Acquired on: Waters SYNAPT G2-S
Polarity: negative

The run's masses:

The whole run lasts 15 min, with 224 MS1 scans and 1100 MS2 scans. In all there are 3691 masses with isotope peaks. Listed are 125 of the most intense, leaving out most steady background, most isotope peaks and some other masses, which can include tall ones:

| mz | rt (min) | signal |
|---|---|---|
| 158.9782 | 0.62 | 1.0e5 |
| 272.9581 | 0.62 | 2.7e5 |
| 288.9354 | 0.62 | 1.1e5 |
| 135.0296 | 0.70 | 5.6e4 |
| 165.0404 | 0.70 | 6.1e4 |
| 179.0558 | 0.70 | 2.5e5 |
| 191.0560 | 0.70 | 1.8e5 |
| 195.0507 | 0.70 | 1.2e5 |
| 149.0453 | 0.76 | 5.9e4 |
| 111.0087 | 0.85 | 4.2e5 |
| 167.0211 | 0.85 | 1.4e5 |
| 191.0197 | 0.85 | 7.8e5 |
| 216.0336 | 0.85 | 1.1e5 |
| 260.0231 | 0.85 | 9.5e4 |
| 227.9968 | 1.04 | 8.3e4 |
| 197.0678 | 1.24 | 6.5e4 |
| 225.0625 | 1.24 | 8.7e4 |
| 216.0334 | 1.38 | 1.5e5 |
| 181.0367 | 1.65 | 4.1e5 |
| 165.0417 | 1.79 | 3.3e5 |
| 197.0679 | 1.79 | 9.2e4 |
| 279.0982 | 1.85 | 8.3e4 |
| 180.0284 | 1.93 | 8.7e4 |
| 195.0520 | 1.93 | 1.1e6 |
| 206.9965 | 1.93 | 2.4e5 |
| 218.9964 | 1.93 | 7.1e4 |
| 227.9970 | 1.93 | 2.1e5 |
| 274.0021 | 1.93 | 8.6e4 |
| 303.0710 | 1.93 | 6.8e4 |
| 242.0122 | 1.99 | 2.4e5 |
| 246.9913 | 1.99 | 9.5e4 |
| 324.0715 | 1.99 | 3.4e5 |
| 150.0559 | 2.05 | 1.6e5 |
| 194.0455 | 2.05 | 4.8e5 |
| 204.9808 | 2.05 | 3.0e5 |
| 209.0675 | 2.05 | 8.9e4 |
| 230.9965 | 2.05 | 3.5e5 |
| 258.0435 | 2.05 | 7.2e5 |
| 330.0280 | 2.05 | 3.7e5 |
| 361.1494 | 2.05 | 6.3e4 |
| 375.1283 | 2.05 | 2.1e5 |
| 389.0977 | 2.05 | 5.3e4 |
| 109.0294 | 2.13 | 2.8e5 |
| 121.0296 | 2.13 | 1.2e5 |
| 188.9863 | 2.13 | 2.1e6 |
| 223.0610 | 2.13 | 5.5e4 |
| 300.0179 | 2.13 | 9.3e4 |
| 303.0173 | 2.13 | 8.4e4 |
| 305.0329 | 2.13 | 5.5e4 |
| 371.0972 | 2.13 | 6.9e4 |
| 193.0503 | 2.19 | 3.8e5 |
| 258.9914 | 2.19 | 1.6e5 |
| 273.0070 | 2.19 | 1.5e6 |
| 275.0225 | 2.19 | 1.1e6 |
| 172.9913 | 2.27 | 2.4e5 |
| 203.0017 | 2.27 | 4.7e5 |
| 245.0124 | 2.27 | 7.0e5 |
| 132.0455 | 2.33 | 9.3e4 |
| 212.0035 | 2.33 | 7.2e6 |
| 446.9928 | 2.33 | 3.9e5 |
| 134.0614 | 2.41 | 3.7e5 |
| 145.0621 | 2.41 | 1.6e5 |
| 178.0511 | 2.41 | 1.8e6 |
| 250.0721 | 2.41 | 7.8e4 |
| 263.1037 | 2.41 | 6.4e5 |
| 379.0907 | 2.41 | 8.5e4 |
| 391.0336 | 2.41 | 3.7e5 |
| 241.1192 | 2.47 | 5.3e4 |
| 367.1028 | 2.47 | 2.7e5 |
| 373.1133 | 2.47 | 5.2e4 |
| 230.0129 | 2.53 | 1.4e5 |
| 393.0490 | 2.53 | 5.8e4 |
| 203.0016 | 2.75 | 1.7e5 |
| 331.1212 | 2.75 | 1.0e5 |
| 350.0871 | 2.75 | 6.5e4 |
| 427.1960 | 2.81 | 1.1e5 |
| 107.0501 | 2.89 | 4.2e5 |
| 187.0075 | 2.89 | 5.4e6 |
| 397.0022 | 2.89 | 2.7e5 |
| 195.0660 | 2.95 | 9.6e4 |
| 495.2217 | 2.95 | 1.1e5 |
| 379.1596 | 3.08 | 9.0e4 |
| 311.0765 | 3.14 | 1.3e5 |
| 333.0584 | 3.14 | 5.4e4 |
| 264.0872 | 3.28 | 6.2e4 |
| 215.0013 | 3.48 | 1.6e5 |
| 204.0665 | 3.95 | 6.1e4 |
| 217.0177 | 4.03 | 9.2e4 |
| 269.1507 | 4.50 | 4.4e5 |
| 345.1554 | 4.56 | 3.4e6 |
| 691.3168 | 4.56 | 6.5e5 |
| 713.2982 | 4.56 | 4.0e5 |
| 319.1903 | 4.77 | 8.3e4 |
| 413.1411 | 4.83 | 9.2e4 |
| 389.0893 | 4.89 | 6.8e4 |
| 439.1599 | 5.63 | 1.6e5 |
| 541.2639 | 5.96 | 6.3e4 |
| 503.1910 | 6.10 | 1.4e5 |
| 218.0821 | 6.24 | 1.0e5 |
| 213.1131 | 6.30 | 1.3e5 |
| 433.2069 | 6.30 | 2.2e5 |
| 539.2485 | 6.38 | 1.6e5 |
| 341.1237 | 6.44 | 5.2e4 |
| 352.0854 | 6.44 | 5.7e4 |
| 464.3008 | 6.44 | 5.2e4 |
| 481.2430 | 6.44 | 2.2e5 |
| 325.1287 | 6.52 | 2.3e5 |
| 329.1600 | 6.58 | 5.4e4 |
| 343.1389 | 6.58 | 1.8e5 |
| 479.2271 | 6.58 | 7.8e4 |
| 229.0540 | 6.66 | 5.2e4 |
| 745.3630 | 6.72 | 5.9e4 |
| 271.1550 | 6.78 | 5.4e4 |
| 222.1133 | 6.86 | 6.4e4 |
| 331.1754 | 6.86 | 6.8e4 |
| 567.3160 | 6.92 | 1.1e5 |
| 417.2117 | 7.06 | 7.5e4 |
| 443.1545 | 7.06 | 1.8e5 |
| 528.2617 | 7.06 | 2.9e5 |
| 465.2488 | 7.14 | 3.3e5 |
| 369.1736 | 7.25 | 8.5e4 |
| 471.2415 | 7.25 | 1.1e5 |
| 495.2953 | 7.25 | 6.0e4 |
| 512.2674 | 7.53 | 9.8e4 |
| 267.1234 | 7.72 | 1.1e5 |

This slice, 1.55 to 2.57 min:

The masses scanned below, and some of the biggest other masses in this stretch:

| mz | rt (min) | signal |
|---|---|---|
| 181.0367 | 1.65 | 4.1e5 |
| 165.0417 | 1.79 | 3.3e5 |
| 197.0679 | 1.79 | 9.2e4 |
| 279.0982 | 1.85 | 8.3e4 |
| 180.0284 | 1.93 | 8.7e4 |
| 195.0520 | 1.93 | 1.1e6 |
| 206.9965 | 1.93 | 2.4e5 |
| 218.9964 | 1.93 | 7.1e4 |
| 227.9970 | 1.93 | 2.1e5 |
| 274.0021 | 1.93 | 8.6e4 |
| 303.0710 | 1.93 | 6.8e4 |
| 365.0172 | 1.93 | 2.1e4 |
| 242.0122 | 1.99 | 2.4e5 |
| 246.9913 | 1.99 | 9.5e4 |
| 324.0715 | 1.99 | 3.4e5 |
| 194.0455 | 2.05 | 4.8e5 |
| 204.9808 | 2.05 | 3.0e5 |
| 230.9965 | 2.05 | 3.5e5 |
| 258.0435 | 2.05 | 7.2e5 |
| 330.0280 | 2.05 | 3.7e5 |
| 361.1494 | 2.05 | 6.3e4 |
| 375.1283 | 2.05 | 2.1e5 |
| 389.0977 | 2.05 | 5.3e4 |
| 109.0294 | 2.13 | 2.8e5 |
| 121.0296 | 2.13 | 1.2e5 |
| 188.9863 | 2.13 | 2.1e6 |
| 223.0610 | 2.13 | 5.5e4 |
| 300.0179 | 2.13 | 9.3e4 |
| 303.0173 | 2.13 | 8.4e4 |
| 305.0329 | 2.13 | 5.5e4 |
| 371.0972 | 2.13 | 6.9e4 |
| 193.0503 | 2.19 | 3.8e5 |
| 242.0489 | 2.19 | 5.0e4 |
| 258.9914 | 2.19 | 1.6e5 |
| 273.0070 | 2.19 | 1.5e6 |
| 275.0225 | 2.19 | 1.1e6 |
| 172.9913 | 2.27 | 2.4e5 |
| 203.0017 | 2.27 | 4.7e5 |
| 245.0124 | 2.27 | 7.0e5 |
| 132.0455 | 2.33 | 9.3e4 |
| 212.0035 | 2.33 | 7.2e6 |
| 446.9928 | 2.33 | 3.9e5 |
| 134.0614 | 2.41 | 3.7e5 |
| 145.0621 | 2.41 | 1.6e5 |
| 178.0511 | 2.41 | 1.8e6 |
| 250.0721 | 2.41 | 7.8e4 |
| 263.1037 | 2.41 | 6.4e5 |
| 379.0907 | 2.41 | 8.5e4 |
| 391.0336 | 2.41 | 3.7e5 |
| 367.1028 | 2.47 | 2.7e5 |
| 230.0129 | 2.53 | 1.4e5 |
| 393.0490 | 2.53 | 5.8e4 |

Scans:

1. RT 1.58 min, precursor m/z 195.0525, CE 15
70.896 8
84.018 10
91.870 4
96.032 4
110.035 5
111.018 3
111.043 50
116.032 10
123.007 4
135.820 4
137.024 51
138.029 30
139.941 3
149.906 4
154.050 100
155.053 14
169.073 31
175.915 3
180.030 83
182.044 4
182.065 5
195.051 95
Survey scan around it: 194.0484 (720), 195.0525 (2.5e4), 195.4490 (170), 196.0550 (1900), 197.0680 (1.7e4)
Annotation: Likely formula C7H8N4O3 ([M-H]-, ion C7H7N4O3-). Confidence 0.92. Likely class: Imidazopyrimidines.
Peaks:
- 110.035: C4H4N3O- (loss of C3H3NO2)
- 195.051: precursor
Chance of each structure for C7H8N4O3 [M-H]-:
- 1,7-dimethyluric acid, Cn1c(=O)[nH]c2[nH]c(=O)n(C)c2c1=O, p=0.25
- 1,3-dimethyluric acid, Cn1c(=O)c2[nH]c(=O)[nH]c2n(C)c1=O, p=0.13
- 6,8-dihydroxy-3,7-dimethylpurin-2-one, Cn1c(=O)[nH]c(=O)c2c1[nH]c(=O)n2C, p=0.08
- 1,9-dimethyluric acid, Cn1c(=O)[nH]c2c([nH]c(=O)n2C)c1=O, p=0.07
- Cn1c(=O)n(C)c2c(=O)[nH]c(=O)[nH]c21, p=0.05
- none of these, p=0.42

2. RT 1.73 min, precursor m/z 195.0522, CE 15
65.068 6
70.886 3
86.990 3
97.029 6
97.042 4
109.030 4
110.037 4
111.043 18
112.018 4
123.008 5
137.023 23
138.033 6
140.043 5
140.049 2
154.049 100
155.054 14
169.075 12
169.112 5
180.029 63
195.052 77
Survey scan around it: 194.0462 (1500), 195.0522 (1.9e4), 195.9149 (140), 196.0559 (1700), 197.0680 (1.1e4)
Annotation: Likely formula C7H8N4O3 ([M-H]-, ion C7H7N4O3-). Confidence 0.95. Likely class: Imidazopyrimidines.
Peaks:
- 97.029: C5H5O2- (loss of C2H2N4O)
- 195.052: precursor
Chance of each structure for C7H8N4O3 [M-H]-:
- 1,7-dimethyluric acid, Cn1c(=O)[nH]c2[nH]c(=O)n(C)c2c1=O, p=0.31
- 1,3-dimethyluric acid, Cn1c(=O)c2[nH]c(=O)[nH]c2n(C)c1=O, p=0.14
- 6,8-dihydroxy-3,7-dimethylpurin-2-one, Cn1c(=O)[nH]c(=O)c2c1[nH]c(=O)n2C, p=0.12
- 1,9-dimethyluric acid, Cn1c(=O)[nH]c2c([nH]c(=O)n2C)c1=O, p=0.06
- COc1nc2[nH]c(O)nc2c(=O)n1C (in silico), p=0.03
- none of these, p=0.34

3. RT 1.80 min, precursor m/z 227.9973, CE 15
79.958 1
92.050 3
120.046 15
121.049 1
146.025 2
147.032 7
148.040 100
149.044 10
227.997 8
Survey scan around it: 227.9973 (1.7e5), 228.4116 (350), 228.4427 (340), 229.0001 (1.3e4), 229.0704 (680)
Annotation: The ion is C8H6NO5S-. Confidence 1.00.
Peaks:
- 120.046: C7H6NO- (loss of CO4S)
- 148.040: C8H6NO2- (loss of SO3)
- 227.997: precursor

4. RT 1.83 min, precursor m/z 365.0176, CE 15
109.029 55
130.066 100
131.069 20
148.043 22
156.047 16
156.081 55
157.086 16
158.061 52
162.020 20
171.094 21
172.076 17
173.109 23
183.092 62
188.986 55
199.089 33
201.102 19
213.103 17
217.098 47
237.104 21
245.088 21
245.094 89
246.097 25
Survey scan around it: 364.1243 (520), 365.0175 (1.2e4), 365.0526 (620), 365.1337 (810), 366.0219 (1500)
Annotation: The ion is C12H13O11S-. This scan alone may not settle the call. Some main peaks are unassigned, so the spectrum may be mixed.

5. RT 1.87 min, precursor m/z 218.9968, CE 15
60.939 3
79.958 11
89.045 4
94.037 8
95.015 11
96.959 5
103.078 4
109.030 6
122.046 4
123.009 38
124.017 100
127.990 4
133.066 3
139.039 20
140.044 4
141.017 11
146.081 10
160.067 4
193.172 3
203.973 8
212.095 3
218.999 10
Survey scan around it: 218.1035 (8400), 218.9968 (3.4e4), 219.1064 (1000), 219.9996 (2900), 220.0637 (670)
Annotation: Likely formula C7H8O6S ([M-H]-, ion C7H7O6S-). Confidence 0.95.
Peaks:
- 95.015: C5H3O2- (loss of C2H4O4S)
- 96.959: HO4S- (loss of C7H6O2)
- 109.030: C6H5O2- (loss of CH2O4S)
- 139.039: C7H7O3- (loss of SO3)
- 218.999: precursor
Chance of each structure for C7H8O6S [M-H]-:
- Methylpyrogallol sulfate 1, COc1cccc(O)c1OS(=O)(=O)O, p=0.09
- Methylpyrogallol sulfate 2, COc1cccc(OS(=O)(=O)O)c1O, p=0.07
- 2-methylpyrogallol sulfate, COc1c(O)cccc1OS(=O)(=O)O, p=0.04
- none of these, p=0.80

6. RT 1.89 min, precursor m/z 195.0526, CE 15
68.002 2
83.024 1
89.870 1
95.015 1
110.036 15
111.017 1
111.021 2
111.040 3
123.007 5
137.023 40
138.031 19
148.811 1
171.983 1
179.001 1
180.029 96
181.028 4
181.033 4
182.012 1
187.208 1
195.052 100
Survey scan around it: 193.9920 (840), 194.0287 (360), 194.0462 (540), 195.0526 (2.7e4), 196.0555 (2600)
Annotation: Likely formula C7H8N4O3 ([M-H]-, ion C7H7N4O3-). Confidence 0.98.
Peaks:
- 110.036: C4H4N3O- (loss of C3H3NO2)
- 138.031: C5H4N3O2- (loss of C2H3NO)
- 195.052: precursor
Chance of each structure for C7H8N4O3 [M-H]-:
- 1,7-dimethyluric acid, Cn1c(=O)[nH]c2[nH]c(=O)n(C)c2c1=O, p=0.40
- 6,8-dihydroxy-3,7-dimethylpurin-2-one, Cn1c(=O)[nH]c(=O)c2c1[nH]c(=O)n2C, p=0.07
- 3-hydroxy-1,8-dimethyl-7H-purine-2,6-dione, Cc1nc2c([nH]1)c(=O)n(C)c(=O)n2O, p=0.05
- 1,9-dimethyluric acid, Cn1c(=O)[nH]c2c([nH]c(=O)n2C)c1=O, p=0.03
- none of these, p=0.45

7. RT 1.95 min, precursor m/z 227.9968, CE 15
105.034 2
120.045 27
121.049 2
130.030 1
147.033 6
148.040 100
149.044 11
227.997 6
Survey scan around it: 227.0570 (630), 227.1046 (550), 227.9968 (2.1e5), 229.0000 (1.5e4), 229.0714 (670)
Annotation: Likely formula C8H7NO5S ([M-H]-, ion C8H6NO5S-). Confidence 0.99.
Peaks:
- 120.045: C7H6NO- (loss of CO4S)
- 148.040: C8H6NO2- (loss of SO3)
- 227.997: precursor
Chance of each structure for C8H7NO5S [M-H]-:
- (2-oxo-1,3-dihydroindol-5-yl) hydrogen sulfate, O=C1Cc2cc(OS(=O)(=O)O)ccc2N1, p=0.22
- (5-hydroxy-1H-indol-6-yl) hydrogen sulfate, O=S(=O)(O)Oc1cc2[nH]ccc2cc1O, p=0.07
- O=C1Cc2ccc(OS(=O)(=O)O)cc2N1 (in silico), p=0.04
- none of these, p=0.67

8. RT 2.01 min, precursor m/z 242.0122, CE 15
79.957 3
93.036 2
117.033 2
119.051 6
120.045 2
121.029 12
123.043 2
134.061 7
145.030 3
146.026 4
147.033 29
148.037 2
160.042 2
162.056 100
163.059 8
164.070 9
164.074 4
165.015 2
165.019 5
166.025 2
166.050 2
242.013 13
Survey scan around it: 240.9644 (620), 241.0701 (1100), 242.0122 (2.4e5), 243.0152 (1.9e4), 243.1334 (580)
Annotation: Likely formula C9H9NO5S ([M-H]-, ion C9H8NO5S-). Confidence 0.95. Likely class: Organic sulfuric acids and derivatives.
Peaks:
- 119.051: C8H7O- (loss of CHNO4S)
- 121.029: C7H5O2- (loss of C2H3NO3S)
- 134.061: C8H8NO- (loss of CO4S)
- 162.056: C9H8NO2- (loss of SO3)
- 165.019: C8H5O4- (loss of CH3NOS)
- 242.013: precursor
Chance of each structure for C9H9NO5S [M-H]-:
- CC1C(=O)Nc2ccc(OS(=O)(=O)O)cc21 (in silico), p=0.13
- 1-methyl-5,6-dioxo-2,3-dihydroindole-2-sulfonic acid, CN1C2=CC(=O)C(=O)C=C2CC1S(=O)(=O)O, p=0.07
- none of these, p=0.80

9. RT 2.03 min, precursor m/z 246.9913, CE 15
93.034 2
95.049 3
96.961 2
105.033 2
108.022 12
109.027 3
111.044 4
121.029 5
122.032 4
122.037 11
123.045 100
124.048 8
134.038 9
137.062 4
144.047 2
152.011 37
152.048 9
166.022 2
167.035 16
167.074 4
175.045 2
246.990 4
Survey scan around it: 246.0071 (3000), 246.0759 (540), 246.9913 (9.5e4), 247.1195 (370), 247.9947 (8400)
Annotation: Likely formula C8H8O7S ([M-H]-, ion C8H7O7S-). Confidence 0.97. Likely class: Organic sulfuric acids and derivatives.
Peaks:
- 121.029: C7H5O2- (loss of CH2O5S)
- 123.045: C7H7O2- (loss of CO5S)
- 167.035: C8H7O4- (loss of SO3)
- 246.990: precursor

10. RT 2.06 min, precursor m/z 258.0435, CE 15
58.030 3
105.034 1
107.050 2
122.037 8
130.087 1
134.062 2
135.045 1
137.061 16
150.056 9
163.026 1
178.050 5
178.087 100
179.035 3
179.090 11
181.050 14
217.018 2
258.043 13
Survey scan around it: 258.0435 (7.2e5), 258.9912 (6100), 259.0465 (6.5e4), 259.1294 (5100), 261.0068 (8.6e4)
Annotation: Level 4: C10H12NO5S-.
Peaks:
- 137.061: C8H9O2- (loss of C2H3NO3S)
- 150.056: C8H8NO2- (loss of C2H4O3S)
- 178.050: C9H8NO3- (loss of CH4O2S)
- 178.087: C10H12NO2- (loss of SO3)
- 181.050: C9H9O4- (loss of CH3NOS)
- 258.043: precursor

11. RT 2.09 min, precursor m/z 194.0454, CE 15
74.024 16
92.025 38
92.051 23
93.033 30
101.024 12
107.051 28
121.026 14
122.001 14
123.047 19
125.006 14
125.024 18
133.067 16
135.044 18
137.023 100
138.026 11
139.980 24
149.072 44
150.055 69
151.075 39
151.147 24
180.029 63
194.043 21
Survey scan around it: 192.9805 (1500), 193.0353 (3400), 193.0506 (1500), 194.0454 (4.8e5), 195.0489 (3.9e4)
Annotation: Ion formula probably C9H8NO4-.

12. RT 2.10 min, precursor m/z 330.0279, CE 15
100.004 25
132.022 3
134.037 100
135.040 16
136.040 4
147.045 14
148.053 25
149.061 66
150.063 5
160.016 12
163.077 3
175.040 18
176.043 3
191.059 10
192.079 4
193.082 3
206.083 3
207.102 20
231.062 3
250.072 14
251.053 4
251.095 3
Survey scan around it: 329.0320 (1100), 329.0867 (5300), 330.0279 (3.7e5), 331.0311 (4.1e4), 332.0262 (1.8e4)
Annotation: Likely formula C12H13NO8S ([M-H]-, ion C12H12NO8S-). Confidence 0.96. Likely class: Carboxylic acids and derivatives.
Peaks:
- 100.004: C3H2NO3-
- 147.045: C9H7O2- (loss of C3H5NO6S)
- 149.061: C9H9O2- (loss of C3H3NO6S)
- 175.040: C10H7O3- (loss of C2H5NO5S)
- 250.072: C12H12NO5- (loss of SO3)

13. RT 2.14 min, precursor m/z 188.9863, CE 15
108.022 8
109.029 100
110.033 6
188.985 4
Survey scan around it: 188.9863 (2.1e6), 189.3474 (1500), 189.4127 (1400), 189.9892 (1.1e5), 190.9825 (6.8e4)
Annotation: Likely formula C6H6O5S ([M-H]-, ion C6H5O5S-). Confidence 0.98.
Peaks:
- 109.029: C6H5O2- (loss of SO3)
- 188.985: precursor
Chance of each structure for C6H6O5S [M-H]-:
- Pyrocatechol sulfate, O=S(=O)(O)Oc1ccccc1O, p=0.46
- none of these, p=0.54

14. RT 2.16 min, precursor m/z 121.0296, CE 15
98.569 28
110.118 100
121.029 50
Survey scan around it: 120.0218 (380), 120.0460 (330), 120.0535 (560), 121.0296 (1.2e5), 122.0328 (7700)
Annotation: The ion is C7H5O2-. Possibly formed in the source. Some main peaks are unassigned, so the spectrum may be mixed.

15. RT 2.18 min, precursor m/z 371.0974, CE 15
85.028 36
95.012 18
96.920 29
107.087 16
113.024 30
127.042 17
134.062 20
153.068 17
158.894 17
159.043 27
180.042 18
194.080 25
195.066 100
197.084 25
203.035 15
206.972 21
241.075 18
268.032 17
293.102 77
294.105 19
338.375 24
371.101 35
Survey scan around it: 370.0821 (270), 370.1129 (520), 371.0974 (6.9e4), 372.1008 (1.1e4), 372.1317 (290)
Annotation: Likely formula C16H20O10 ([M-H]-, ion C16H19O10-).

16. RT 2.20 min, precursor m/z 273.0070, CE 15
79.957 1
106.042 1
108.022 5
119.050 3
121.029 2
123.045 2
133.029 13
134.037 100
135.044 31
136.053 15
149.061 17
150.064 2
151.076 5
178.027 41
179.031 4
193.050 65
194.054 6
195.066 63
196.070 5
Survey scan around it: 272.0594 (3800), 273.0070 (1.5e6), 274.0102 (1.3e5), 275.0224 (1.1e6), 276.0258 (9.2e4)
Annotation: Likely formula C10H10O7S ([M-H]-, ion C10H9O7S-). Confidence 0.99. Likely class: Cinnamic acids and derivatives.
Peaks:
- 133.029: C8H5O2- (loss of C2H4O5S)
- 135.044: C8H7O2- (loss of C2H2O5S)
- 149.061: C9H9O2- (loss of CO5S)
- 193.050: C10H9O4- (loss of SO3)
Chance of each structure for C10H10O7S [M-H]-:
- ferulic acid 4-sulfate, COc1cc(C=CC(=O)O)ccc1OS(=O)(=O)O, p=0.34
- Isoferulic acid 3-sulfate, COc1ccc(C=CC(=O)O)cc1OS(=O)(=O)O, p=0.05
- COc1ccc(C=CC(=O)O)c(OS(=O)(=O)O)c1 (in silico), p=0.05
- none of these, p=0.56

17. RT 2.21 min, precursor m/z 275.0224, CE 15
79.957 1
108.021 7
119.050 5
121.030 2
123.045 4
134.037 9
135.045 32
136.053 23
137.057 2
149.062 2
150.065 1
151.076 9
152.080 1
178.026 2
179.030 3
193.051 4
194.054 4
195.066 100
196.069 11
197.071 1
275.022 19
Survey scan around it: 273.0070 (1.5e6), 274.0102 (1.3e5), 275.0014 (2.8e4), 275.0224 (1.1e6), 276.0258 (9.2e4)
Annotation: Formula C10H12O7S, ion [M-H]-. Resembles Dihydro-ferulic acid sulfate (COc1cc(CCC(=O)O)ccc1OS(=O)(=O)O) but not peak for peak; possibly an isomer. Belongs to Phenylpropanoids and polyketides / Phenylpropanoic acids.
Peaks:
- 123.045: C7H7O2- (loss of C3H4O5S)
- 135.045: C8H7O2- (loss of C2H4O5S)
- 149.062: C9H9O2- (loss of CH2O5S)
- 151.076: C9H11O2- (loss of CO5S)
- 195.066: C10H11O4- (loss of SO3)
- 275.022: precursor

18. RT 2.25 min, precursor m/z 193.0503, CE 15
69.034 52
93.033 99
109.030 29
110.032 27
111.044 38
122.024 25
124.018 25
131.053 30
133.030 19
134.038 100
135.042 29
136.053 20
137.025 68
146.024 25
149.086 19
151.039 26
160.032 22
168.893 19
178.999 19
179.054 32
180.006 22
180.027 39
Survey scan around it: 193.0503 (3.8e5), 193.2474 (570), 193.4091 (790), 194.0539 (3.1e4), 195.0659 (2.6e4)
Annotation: Elutes with scan 16, which has this ion among its fragments, so it may be a piece formed before the scan. Going by this scan only: The ion is C10H9O4-. Some main peaks are unassigned, so the spectrum may be mixed.

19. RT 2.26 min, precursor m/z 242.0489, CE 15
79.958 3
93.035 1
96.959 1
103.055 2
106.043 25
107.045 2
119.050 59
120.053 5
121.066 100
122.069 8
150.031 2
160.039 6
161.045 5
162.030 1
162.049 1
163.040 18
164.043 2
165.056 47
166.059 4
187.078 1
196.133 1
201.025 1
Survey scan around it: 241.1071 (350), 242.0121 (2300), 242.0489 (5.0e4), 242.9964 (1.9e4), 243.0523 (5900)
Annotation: Ion formula probably C10H12NO4S-. Confidence 0.61.
Peaks:
- 119.050: C8H7O- (loss of C2H5NO3S)
- 121.066: C8H9O- (loss of C2H3NO3S)
- 160.039: C9H6NO2-
- 163.040: C9H7O3- (loss of CH5NOS)
- 165.056: C9H9O3- (loss of CH3NOS)

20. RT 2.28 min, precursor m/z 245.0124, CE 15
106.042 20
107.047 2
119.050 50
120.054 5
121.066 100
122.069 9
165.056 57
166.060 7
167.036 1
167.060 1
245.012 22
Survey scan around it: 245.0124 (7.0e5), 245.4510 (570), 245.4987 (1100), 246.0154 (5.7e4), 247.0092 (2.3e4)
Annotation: [M-H]- of C9H10O6S, probably 3-(3-Hydroxyphenyl)propionic acid sulfate, O=C(O)CCc1cccc(OS(=O)(=O)O)c1. Confidence 0.82.
Peaks:
- 119.050: C8H7O- (loss of CH2O5S)
- 121.066: C8H9O- (loss of CO5S)
- 165.056: C9H9O3- (loss of SO3)
- 245.012: precursor
Chance of each structure for C9H10O6S [M-H]-:
- 3-(3-Hydroxyphenyl)propionic acid sulfate, O=C(O)CCc1cccc(OS(=O)(=O)O)c1, p=0.82
- none of these, p=0.18

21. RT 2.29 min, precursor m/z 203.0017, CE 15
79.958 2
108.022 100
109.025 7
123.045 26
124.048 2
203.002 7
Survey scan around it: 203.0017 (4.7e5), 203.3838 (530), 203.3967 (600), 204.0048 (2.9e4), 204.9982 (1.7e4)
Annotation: Likely formula C7H8O5S ([M-H]-, ion C7H7O5S-). Confidence 1.00. Likely class: Organic sulfuric acids and derivatives.
Peaks:
- 123.045: C7H7O2- (loss of SO3)
- 203.002: precursor
Chance of each structure for C7H8O5S [M-H]-:
- 2-Methoxyphenol sulfate, COc1ccccc1OS(=O)(=O)O, p=0.12
- 3-Methoxyphenol sulfate, COc1cccc(OS(=O)(=O)O)c1, p=0.03
- none of these, p=0.85

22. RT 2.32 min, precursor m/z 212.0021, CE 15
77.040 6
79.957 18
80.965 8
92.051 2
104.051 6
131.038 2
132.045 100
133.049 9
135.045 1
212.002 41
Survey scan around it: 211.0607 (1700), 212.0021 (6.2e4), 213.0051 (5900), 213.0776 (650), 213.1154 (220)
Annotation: [M-H]- of Indoxyl sulfate (C8H7NO4S); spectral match. O=S(=O)(O)Oc1c[nH]c2ccccc12.
Peaks:
- 77.040: C6H5- (loss of C2HNO4S)
- 80.965: HO3S- (loss of C8H5NO)
- 104.051: C7H6N- (loss of CO4S)
- 132.045: C8H6NO- (loss of SO3)
- 212.002: precursor

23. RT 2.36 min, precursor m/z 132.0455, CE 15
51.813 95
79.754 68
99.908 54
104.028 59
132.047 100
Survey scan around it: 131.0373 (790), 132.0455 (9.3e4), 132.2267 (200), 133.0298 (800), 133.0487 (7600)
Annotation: Elutes with scan 22, whose fragments include this mass, so it may be a piece formed before the scan. Going by this scan only: The ion is C8H6NO-. Possibly formed in the source. Some main peaks are unassigned, so the spectrum may be mixed.

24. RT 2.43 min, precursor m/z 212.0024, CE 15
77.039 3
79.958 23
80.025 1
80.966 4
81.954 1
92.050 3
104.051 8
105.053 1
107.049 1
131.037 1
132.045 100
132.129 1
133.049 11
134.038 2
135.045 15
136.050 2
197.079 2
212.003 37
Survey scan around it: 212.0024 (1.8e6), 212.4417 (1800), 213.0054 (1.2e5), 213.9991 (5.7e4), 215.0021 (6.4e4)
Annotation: Level 3: C8H7NO4S | [M-H]- | Indoxyl sulfate or isomer | O=S(=O)(O)Oc1c[nH]c2ccccc12. (Organic sulfuric acids and derivatives).
Peaks:
- 77.039: C6H5- (loss of C2HNO4S)
- 80.966: HO3S- (loss of C8H5NO)
- 104.051: C7H6N- (loss of CO4S)
- 132.045: C8H6NO- (loss of SO3)
- 212.003: precursor

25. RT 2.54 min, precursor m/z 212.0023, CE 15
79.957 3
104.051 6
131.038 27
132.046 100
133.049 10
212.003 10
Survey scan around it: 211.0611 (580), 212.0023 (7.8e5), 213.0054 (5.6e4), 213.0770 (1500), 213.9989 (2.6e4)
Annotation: The ion is C8H6NO4S-. Confidence 1.00.
Peaks:
- 104.051: C7H6N- (loss of CO4S)
- 132.046: C8H6NO- (loss of SO3)
- 212.003: precursor

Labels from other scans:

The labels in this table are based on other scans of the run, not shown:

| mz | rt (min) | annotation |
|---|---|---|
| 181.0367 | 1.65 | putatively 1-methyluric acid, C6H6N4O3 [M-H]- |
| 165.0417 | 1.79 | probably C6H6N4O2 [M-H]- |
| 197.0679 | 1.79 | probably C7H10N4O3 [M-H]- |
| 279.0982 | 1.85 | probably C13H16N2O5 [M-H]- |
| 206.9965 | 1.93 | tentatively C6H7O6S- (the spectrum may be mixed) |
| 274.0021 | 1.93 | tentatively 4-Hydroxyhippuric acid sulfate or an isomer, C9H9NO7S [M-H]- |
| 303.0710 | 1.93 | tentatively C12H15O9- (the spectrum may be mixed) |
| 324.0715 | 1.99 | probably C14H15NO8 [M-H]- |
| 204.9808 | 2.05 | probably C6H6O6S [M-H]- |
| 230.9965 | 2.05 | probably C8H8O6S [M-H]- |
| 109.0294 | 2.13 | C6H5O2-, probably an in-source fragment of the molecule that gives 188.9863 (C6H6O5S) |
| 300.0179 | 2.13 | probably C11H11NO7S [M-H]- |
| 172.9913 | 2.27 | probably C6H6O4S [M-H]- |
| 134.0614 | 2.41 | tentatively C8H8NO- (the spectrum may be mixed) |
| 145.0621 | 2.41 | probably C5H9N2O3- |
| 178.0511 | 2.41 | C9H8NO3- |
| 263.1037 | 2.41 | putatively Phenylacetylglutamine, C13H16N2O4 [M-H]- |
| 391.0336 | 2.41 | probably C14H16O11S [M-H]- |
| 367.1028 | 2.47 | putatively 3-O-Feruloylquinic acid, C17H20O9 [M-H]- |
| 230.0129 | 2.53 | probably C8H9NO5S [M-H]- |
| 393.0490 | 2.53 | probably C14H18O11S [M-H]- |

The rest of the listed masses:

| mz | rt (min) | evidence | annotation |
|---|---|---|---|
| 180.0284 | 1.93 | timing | probably an in-source fragment of the molecule that gives 195.0520 (C7H8N4O3) |
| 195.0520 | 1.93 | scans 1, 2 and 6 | probably C7H8N4O3 [M-H]- |
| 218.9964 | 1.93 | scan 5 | probably C7H8O6S [M-H]- |
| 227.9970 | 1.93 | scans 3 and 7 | probably C8H7NO5S [M-H]- |
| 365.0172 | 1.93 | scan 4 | probably C12H13O11S- (the spectrum may be mixed) |
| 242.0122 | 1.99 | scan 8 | probably C9H9NO5S [M-H]- |
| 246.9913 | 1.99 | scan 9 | probably C8H8O7S [M-H]- |
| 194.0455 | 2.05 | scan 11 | tentatively C9H8NO4- |
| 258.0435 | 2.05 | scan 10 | C10H12NO5S- |
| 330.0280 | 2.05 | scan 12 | probably C12H13NO8S [M-H]- |
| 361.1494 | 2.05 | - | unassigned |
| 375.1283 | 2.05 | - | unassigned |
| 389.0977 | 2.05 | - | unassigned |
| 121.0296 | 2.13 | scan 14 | probably C7H5O2- (the spectrum may be mixed) |
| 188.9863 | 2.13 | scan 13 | probably C6H6O5S [M-H]- |
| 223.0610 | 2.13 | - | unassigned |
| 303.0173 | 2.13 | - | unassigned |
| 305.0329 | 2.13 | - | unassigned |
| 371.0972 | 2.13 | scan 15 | probably C16H20O10 [M-H]- |
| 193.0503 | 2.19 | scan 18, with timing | C10H9O4-, probably an in-source fragment of the molecule that gives 273.0070 (C10H10O7S) |
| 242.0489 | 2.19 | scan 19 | tentatively C10H12NO4S- |
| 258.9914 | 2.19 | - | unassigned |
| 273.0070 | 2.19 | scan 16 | probably C10H10O7S [M-H]- |
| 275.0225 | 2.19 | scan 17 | tentatively Dihydro-ferulic acid sulfate or an isomer, C10H12O7S [M-H]- |
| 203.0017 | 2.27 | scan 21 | probably C7H8O5S [M-H]- |
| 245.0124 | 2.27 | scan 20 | likely 3-(3-Hydroxyphenyl)propionic acid sulfate, C9H10O6S [M-H]- |
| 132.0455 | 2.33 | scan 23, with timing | C8H6NO-, probably an in-source fragment of the molecule that gives 212.0035 (putatively Indoxyl sulfate) |
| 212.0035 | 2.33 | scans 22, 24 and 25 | putatively Indoxyl sulfate, C8H7NO4S [M-H]- |
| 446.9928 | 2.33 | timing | probably [2M+Na-2H]- of the molecule that gives 212.0035 (putatively Indoxyl sulfate) |
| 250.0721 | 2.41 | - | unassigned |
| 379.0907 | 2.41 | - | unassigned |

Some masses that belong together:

- At 1.93 min, 2 masses probably come from one molecule, C7H8N4O3: 195.0520 [M-H]- and 180.0284 fragment.
- At 2.13 min, 2 masses probably come from one molecule, C6H6O5S: 188.9863 [M-H]- and 109.0294 fragment.
- At 2.19 min, 2 masses probably come from one molecule, C10H10O7S: 273.0070 [M-H]- and 193.0503 fragment.
- At 2.33 min, 3 masses probably come from one molecule, putatively Indoxyl sulfate (C8H7NO4S): 212.0035 [M-H]-, 446.9928 [2M+Na-2H]- and 132.0455 fragment.